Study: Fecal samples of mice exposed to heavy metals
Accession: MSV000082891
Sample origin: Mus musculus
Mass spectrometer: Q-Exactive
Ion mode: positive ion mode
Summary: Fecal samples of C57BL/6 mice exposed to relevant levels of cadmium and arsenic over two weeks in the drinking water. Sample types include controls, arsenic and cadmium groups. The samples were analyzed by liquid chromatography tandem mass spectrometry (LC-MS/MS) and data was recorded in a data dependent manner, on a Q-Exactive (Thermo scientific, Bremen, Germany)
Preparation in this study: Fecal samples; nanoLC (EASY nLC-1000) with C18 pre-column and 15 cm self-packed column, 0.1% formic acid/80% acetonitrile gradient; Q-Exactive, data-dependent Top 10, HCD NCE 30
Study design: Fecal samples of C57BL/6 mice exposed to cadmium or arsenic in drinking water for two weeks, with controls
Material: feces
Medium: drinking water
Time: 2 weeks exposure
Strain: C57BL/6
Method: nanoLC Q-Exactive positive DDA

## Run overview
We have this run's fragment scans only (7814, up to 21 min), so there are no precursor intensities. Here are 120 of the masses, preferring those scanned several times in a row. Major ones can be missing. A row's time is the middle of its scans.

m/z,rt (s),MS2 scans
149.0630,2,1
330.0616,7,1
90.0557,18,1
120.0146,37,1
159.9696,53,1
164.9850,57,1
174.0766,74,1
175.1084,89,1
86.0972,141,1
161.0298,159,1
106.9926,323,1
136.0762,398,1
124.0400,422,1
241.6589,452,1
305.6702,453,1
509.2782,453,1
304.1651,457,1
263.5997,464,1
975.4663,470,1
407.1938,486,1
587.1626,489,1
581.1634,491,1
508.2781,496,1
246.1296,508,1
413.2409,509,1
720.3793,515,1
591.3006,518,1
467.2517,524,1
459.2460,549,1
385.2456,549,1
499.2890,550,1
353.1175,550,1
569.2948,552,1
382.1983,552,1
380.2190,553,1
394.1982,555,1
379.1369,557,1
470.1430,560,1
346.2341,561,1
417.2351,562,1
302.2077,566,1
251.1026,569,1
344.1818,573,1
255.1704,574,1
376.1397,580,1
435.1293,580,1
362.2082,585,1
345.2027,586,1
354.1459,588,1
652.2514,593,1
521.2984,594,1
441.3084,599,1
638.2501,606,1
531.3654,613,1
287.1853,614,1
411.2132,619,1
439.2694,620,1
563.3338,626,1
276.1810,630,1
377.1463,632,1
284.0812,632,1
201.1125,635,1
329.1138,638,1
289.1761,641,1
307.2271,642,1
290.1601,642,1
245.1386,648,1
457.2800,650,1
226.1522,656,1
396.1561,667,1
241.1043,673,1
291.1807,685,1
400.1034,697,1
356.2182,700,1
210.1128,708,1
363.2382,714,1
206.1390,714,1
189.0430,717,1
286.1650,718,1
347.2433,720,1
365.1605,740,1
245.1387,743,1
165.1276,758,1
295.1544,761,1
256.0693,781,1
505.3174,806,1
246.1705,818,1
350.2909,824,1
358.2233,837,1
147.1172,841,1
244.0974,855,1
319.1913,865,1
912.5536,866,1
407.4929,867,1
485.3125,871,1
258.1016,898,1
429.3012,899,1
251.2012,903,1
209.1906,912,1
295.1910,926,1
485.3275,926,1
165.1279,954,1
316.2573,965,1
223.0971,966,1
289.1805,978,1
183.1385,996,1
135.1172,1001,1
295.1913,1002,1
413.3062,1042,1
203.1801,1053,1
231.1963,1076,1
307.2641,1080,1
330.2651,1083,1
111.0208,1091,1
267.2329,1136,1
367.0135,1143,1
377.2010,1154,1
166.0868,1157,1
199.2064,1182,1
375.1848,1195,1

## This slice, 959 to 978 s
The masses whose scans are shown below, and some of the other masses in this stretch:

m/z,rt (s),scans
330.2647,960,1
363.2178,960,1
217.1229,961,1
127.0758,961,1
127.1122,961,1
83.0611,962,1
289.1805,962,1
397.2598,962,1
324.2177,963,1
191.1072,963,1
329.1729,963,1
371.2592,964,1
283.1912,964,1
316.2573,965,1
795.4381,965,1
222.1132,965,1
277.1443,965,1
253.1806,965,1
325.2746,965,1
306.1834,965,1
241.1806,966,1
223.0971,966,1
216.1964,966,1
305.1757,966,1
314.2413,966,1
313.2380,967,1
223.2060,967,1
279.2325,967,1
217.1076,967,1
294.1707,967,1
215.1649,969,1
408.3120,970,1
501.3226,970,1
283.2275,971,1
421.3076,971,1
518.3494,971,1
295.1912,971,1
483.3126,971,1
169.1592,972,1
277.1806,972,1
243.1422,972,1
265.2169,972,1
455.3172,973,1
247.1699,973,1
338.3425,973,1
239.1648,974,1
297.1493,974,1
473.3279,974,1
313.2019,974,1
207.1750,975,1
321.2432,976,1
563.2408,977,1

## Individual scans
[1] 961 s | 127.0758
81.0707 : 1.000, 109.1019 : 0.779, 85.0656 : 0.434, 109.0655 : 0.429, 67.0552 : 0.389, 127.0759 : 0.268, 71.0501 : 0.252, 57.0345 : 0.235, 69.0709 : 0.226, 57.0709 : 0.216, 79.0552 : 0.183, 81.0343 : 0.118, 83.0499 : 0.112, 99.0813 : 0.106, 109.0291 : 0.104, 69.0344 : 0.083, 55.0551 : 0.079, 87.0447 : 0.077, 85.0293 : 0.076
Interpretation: Fragment formulas: 85.0656 C5H9O+, 81.0707 C6H9+. Likely formula C7H10O2 ([M+H]+, ion C7H11O2+).

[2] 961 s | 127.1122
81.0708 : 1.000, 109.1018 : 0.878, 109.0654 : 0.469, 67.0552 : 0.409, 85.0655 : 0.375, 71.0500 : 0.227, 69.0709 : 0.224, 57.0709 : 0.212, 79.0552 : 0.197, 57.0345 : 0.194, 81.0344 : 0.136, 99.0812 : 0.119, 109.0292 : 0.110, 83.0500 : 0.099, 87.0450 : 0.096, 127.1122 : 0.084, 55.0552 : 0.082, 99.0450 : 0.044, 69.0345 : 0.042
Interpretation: Likely formula C8H14O ([M+H]+, ion C8H15O+).

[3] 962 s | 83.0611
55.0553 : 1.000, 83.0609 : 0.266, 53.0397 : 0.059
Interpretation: Likely formula C4H6N2 ([M+H]+, ion C4H7N2+).

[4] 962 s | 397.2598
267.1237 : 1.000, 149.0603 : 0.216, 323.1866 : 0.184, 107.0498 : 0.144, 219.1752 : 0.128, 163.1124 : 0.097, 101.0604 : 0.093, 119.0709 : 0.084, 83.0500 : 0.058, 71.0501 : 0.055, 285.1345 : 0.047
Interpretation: [M+H]+ of C22H36O6, probably CC(C)(C)c1cc(CCC(=O)OCC(CO)(CO)CO)cc(C(C)(C)C)c1O. Likely class: Fatty Acyls.
Possible structures for C22H36O6 [M+H]+ (probability): CC(C)(C)c1cc(CCC(=O)OCC(CO)(CO)CO)cc(C(C)(C)C)c1O 0.71; CC(C)(C)c1cc(CCC(=O)C(O)C(CO)(CO)CO)cc(C(C)(C)C)c1O 0.03; something else 0.26

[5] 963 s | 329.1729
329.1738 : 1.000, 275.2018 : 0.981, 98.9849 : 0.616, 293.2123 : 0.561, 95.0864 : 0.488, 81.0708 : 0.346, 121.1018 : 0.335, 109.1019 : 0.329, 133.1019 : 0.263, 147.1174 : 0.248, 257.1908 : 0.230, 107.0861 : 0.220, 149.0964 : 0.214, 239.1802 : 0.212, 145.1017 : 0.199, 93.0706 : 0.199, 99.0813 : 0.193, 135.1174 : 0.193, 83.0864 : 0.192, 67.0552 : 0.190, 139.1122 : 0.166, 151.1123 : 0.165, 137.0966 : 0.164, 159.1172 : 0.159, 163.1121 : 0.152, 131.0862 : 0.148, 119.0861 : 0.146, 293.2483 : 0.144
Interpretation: Ion formula C18H26NaO4+; adduct and structure open. Another ion of the same compound would help confirm this.

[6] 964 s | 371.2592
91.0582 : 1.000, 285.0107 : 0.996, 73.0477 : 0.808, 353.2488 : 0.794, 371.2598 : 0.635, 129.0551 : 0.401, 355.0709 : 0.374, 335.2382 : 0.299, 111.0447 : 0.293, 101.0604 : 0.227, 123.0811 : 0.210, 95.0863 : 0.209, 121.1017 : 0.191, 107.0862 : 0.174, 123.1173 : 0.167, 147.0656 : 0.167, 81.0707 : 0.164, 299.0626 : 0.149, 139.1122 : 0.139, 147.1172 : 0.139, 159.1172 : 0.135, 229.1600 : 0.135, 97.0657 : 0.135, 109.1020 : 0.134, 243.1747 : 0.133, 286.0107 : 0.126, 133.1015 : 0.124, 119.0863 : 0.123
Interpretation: Ion formula C24H35O3+; adduct and structure open. This scan alone may not settle the call.

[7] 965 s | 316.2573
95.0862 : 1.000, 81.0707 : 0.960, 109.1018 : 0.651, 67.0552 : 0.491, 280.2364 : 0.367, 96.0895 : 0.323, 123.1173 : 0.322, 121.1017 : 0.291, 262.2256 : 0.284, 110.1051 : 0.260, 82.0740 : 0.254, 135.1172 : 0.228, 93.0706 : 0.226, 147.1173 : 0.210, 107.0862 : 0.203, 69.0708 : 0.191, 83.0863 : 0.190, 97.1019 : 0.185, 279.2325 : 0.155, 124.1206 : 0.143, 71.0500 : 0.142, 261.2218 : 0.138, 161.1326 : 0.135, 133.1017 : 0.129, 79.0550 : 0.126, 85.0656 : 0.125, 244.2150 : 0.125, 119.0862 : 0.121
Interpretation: Ion formula probably C18H35O4+. What was isolated is the M+1 isotope of that ion.

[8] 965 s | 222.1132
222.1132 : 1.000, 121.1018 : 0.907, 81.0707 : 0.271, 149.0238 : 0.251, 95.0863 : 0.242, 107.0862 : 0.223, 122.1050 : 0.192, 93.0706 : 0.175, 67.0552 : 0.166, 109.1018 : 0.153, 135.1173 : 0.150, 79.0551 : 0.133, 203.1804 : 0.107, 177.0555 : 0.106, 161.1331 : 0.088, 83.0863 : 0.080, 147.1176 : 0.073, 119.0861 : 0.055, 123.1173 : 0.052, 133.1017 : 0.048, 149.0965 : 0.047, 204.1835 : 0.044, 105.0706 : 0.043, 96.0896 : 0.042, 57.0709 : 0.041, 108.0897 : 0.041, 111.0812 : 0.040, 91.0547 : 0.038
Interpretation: Ion formula probably C12H16NO3+.

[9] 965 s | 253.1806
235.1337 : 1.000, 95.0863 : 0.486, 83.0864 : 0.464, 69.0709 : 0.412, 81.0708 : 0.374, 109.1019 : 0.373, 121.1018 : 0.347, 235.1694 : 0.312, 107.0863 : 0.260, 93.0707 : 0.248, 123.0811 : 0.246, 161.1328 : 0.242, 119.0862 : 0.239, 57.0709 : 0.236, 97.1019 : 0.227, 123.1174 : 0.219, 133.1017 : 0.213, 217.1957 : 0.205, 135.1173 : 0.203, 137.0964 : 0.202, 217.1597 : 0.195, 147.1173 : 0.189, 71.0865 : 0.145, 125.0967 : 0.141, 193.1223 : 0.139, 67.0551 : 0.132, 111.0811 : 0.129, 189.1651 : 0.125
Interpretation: Ion formula C15H25O3+; adduct and structure open.

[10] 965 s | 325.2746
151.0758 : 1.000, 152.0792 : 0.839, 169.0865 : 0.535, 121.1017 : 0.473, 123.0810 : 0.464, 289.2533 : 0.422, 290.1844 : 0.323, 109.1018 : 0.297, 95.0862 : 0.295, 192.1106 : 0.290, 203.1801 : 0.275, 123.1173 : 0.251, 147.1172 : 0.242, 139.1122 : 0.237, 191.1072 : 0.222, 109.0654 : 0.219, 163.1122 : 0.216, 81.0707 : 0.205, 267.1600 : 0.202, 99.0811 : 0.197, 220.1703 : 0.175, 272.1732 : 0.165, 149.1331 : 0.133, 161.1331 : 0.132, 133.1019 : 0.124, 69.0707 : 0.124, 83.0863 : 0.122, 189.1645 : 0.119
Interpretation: Peaks explained: 169.0865 C9H13O3+, 151.0758 C9H11O2+. Likely formula C20H36O3 ([M+H]+, ion C20H37O3+).

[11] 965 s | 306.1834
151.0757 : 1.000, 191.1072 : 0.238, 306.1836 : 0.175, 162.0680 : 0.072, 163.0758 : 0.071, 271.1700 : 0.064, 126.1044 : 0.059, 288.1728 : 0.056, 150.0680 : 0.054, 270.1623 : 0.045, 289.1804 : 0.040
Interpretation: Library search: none. Candidate ion formulas, none certain: C16H24N3O3+, score 0.50. Top candidate: [M+H]+ of C16H23N3O3. If C16H24N3O3+: fragment formulas: 288.1728 C16H22N3O2+, 270.1623 C16H20N3O+, 191.1072 C12H15O2+, 163.0758 C10H11O2+, 162.0680 C8H8N3O+, 151.0757 C9H11O2+.

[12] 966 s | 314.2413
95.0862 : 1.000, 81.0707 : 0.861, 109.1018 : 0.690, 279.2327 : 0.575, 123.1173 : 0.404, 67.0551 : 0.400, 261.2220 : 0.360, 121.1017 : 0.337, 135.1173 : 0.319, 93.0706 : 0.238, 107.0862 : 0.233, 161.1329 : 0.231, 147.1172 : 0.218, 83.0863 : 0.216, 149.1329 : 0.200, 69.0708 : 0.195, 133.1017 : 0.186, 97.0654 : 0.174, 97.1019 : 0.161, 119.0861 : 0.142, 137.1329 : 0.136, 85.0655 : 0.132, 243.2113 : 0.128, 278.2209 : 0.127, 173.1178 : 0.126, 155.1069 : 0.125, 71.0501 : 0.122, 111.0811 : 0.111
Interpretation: Ion formula probably C18H33O4+. What was isolated is the M+1 isotope of that ion.

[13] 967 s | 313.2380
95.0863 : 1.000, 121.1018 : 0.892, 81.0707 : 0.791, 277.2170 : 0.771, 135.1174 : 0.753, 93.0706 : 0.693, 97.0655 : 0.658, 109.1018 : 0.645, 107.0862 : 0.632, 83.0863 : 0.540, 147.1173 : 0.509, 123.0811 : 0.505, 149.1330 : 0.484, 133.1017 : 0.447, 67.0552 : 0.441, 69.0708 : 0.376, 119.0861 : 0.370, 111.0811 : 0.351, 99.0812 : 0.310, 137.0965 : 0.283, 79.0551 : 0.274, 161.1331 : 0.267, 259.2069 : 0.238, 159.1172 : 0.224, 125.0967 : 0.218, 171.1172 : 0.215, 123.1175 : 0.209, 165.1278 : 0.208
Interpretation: A weak lead: FA 18:1;O3, C18H34O5, [M+H-H2O]+.

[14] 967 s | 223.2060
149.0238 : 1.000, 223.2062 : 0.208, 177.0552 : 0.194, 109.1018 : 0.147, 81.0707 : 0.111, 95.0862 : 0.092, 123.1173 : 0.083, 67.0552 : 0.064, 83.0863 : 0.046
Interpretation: Ion formula C15H27O+; adduct and structure open. Some main peaks are unassigned, so the spectrum may be mixed.

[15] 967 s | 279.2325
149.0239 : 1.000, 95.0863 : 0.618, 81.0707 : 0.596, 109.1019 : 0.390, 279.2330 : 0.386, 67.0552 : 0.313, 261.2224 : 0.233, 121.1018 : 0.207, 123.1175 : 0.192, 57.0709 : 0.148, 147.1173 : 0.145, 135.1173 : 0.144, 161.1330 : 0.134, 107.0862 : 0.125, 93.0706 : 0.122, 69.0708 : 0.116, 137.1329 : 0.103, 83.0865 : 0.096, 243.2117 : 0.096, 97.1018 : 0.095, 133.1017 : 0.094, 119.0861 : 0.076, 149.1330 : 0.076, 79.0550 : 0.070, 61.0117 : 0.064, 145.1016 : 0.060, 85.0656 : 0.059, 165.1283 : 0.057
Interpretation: Ion formula C18H31O2+; adduct and structure open. Likely class: Fatty Acyls.

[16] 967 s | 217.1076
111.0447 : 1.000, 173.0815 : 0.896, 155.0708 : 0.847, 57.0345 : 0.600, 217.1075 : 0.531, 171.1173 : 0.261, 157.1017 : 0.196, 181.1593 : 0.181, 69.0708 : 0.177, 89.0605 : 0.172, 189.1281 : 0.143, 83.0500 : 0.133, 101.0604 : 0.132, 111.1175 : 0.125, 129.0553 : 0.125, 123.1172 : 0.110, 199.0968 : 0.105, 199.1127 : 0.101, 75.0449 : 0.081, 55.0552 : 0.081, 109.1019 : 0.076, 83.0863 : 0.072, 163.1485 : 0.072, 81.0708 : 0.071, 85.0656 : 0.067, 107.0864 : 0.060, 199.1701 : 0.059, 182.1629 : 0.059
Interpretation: Ion formula C10H17O5+; adduct and structure open. This scan alone may not settle the call.

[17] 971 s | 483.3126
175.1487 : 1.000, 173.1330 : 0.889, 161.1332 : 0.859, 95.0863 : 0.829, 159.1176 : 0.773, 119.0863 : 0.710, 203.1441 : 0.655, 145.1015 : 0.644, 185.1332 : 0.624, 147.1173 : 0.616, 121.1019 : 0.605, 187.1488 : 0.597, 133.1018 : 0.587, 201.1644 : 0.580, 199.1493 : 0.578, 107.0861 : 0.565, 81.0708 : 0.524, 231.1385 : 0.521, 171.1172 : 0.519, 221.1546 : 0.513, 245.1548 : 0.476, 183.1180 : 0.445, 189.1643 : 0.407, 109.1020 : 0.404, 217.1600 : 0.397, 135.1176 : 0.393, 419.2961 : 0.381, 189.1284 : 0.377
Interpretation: Fragments: 175.1487 C13H19+, 173.1330 C13H17+, 161.1332 C12H17+, 159.1176 C12H15+, 119.0863 C9H11+, 95.0863 C7H11+. Ion formula C30H43O5+; adduct and structure open.

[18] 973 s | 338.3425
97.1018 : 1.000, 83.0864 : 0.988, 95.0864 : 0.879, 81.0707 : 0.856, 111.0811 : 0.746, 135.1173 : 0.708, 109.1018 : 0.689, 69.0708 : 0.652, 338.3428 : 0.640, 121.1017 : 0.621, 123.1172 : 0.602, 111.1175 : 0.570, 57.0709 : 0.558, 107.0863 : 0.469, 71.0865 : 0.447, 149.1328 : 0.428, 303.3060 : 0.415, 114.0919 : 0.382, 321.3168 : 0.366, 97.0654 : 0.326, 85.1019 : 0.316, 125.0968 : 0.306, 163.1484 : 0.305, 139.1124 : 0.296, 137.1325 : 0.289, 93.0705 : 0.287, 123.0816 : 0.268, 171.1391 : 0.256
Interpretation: Likely formula C22H43NO ([M+H]+, ion C22H44NO+). Likely class: Fatty Acyls.

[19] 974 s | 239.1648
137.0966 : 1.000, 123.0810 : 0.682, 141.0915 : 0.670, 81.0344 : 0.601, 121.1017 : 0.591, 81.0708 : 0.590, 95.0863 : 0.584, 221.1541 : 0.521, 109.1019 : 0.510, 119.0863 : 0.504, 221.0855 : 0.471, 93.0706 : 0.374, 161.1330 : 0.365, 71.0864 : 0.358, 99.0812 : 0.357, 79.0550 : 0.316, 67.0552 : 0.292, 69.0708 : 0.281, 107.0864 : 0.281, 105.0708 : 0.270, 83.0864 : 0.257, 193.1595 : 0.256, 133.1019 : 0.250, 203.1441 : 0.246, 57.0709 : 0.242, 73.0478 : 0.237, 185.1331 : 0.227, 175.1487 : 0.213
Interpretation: Assigned ions: 137.0966 C9H13O+, 123.0810 C8H11O+. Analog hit: FA 18:3;O | [M+H]+ | delta -56.0626 | -C4H8. Formula C14H22O3, [M+H]+. Treat the relationship as a lead only.

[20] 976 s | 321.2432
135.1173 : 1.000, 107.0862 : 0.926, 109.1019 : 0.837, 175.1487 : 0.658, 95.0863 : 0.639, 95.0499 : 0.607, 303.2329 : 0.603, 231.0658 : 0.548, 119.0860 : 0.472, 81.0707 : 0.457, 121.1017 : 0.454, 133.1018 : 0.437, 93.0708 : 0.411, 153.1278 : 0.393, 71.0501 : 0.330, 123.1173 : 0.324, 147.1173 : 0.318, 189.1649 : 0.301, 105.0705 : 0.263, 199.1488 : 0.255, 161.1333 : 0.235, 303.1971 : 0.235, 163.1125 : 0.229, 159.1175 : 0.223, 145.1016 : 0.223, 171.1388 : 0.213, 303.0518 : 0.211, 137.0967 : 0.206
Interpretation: Assigned product ions: 175.1487 C13H19+, 135.1173 C10H15+, 109.1019 C8H13+, 107.0862 C8H11+. Level 3: related to the [M+H]+ ion of Walleminone, C=C1CC(O)C(O)C(C)C(=O)CC2C1CC2(C)C, with +C5H8 (+68.0626 Da). So [M+H]+ of C20H32O3. The scaffold is a hypothesis.

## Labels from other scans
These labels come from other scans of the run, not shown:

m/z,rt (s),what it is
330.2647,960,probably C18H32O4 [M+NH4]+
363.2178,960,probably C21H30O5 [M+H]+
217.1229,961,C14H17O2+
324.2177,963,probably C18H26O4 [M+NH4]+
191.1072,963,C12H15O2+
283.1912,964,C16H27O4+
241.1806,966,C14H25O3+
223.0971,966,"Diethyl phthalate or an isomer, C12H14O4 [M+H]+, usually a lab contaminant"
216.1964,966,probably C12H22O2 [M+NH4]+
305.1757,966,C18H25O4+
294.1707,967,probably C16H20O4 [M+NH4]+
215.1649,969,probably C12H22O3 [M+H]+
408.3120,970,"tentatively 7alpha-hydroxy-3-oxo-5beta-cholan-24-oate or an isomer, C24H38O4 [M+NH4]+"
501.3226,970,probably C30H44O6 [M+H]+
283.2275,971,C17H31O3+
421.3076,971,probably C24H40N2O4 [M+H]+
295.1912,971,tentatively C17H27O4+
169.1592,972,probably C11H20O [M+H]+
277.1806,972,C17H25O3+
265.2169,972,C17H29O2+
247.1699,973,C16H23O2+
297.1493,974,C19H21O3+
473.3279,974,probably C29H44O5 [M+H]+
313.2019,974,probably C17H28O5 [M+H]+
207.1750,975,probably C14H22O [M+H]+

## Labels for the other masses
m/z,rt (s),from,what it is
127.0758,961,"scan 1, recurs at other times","probably C7H10O2 [M+H]+ (perhaps background, or a peak's tail)"
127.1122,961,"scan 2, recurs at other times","probably C8H14O [M+H]+ (perhaps background, or a peak's tail)"
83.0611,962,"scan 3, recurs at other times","probably C4H6N2 [M+H]+ (perhaps background, or a peak's tail)"
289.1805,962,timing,probably [M+H-H2O]+ of the molecule that gives 324.2177 (C18H26O4)
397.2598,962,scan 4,"likely CC(C)(C)c1cc(CCC(=O)OCC(CO)(CO)CO)cc(C(C)(C)C)c1O, C22H36O6 [M+H]+, usually a lab contaminant"
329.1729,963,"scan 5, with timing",probably [M+Na]+ of the molecule that gives 324.2177 (C18H26O4)
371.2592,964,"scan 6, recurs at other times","probably C24H35O3+ (perhaps background, or a peak's tail)"
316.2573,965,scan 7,perhaps an isotope peak of C18H35O4+
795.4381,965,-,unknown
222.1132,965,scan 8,tentatively C12H16NO3+
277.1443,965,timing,probably [M+H]+ of the molecule that gives 294.1707 (C16H20O4)
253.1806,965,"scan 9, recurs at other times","C15H25O3+ (perhaps background, or a peak's tail)"
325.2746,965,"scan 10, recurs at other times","probably C20H36O3 [M+H]+ (perhaps background, or a peak's tail)"
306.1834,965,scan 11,unknown
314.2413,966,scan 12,perhaps an isotope peak of C18H33O4+
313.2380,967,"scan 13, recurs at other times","tentatively FA 18:1;O3, C18H34O5 [M+H-H2O]+ (perhaps background, or a peak's tail)"
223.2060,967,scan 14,probably C15H27O+ (the spectrum may be mixed)
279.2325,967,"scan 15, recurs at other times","C18H31O2+ (perhaps background, or a peak's tail)"
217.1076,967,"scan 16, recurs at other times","probably C10H17O5+ (perhaps background, or a peak's tail)"
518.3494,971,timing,probably [M+NH4]+ of the molecule that gives 501.3226 (C30H44O6)
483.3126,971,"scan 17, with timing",probably [M+H-H2O]+ of the molecule that gives 501.3226 (C30H44O6)
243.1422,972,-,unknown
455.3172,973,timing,probably [M+H-H2O]+ of the molecule that gives 473.3279 (C29H44O5)
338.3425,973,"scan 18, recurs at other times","probably C22H43NO [M+H]+ (perhaps background, or a peak's tail)"
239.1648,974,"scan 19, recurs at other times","probably C14H22O3 [M+H]+ (perhaps background, or a peak's tail)"
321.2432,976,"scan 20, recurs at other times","probably C20H32O3 [M+H]+ (perhaps background, or a peak's tail)"
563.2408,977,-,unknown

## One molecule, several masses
- At 963 s, 3 masses probably come from one molecule, C18H26O4: 324.2177 [M+NH4]+, 329.1729 [M+Na]+ and 289.1805 [M+H-H2O]+.
- At 967 s, 2 masses probably come from one molecule, C16H20O4: 294.1707 [M+NH4]+ and 277.1443 [M+H]+.
- At 970 s, 3 masses probably come from one molecule, C30H44O6: 501.3226 [M+H]+, 518.3494 [M+NH4]+ and 483.3126 [M+H-H2O]+.
- At 974 s, 2 masses probably come from one molecule, C29H44O5: 473.3279 [M+H]+ and 455.3172 [M+H-H2O]+.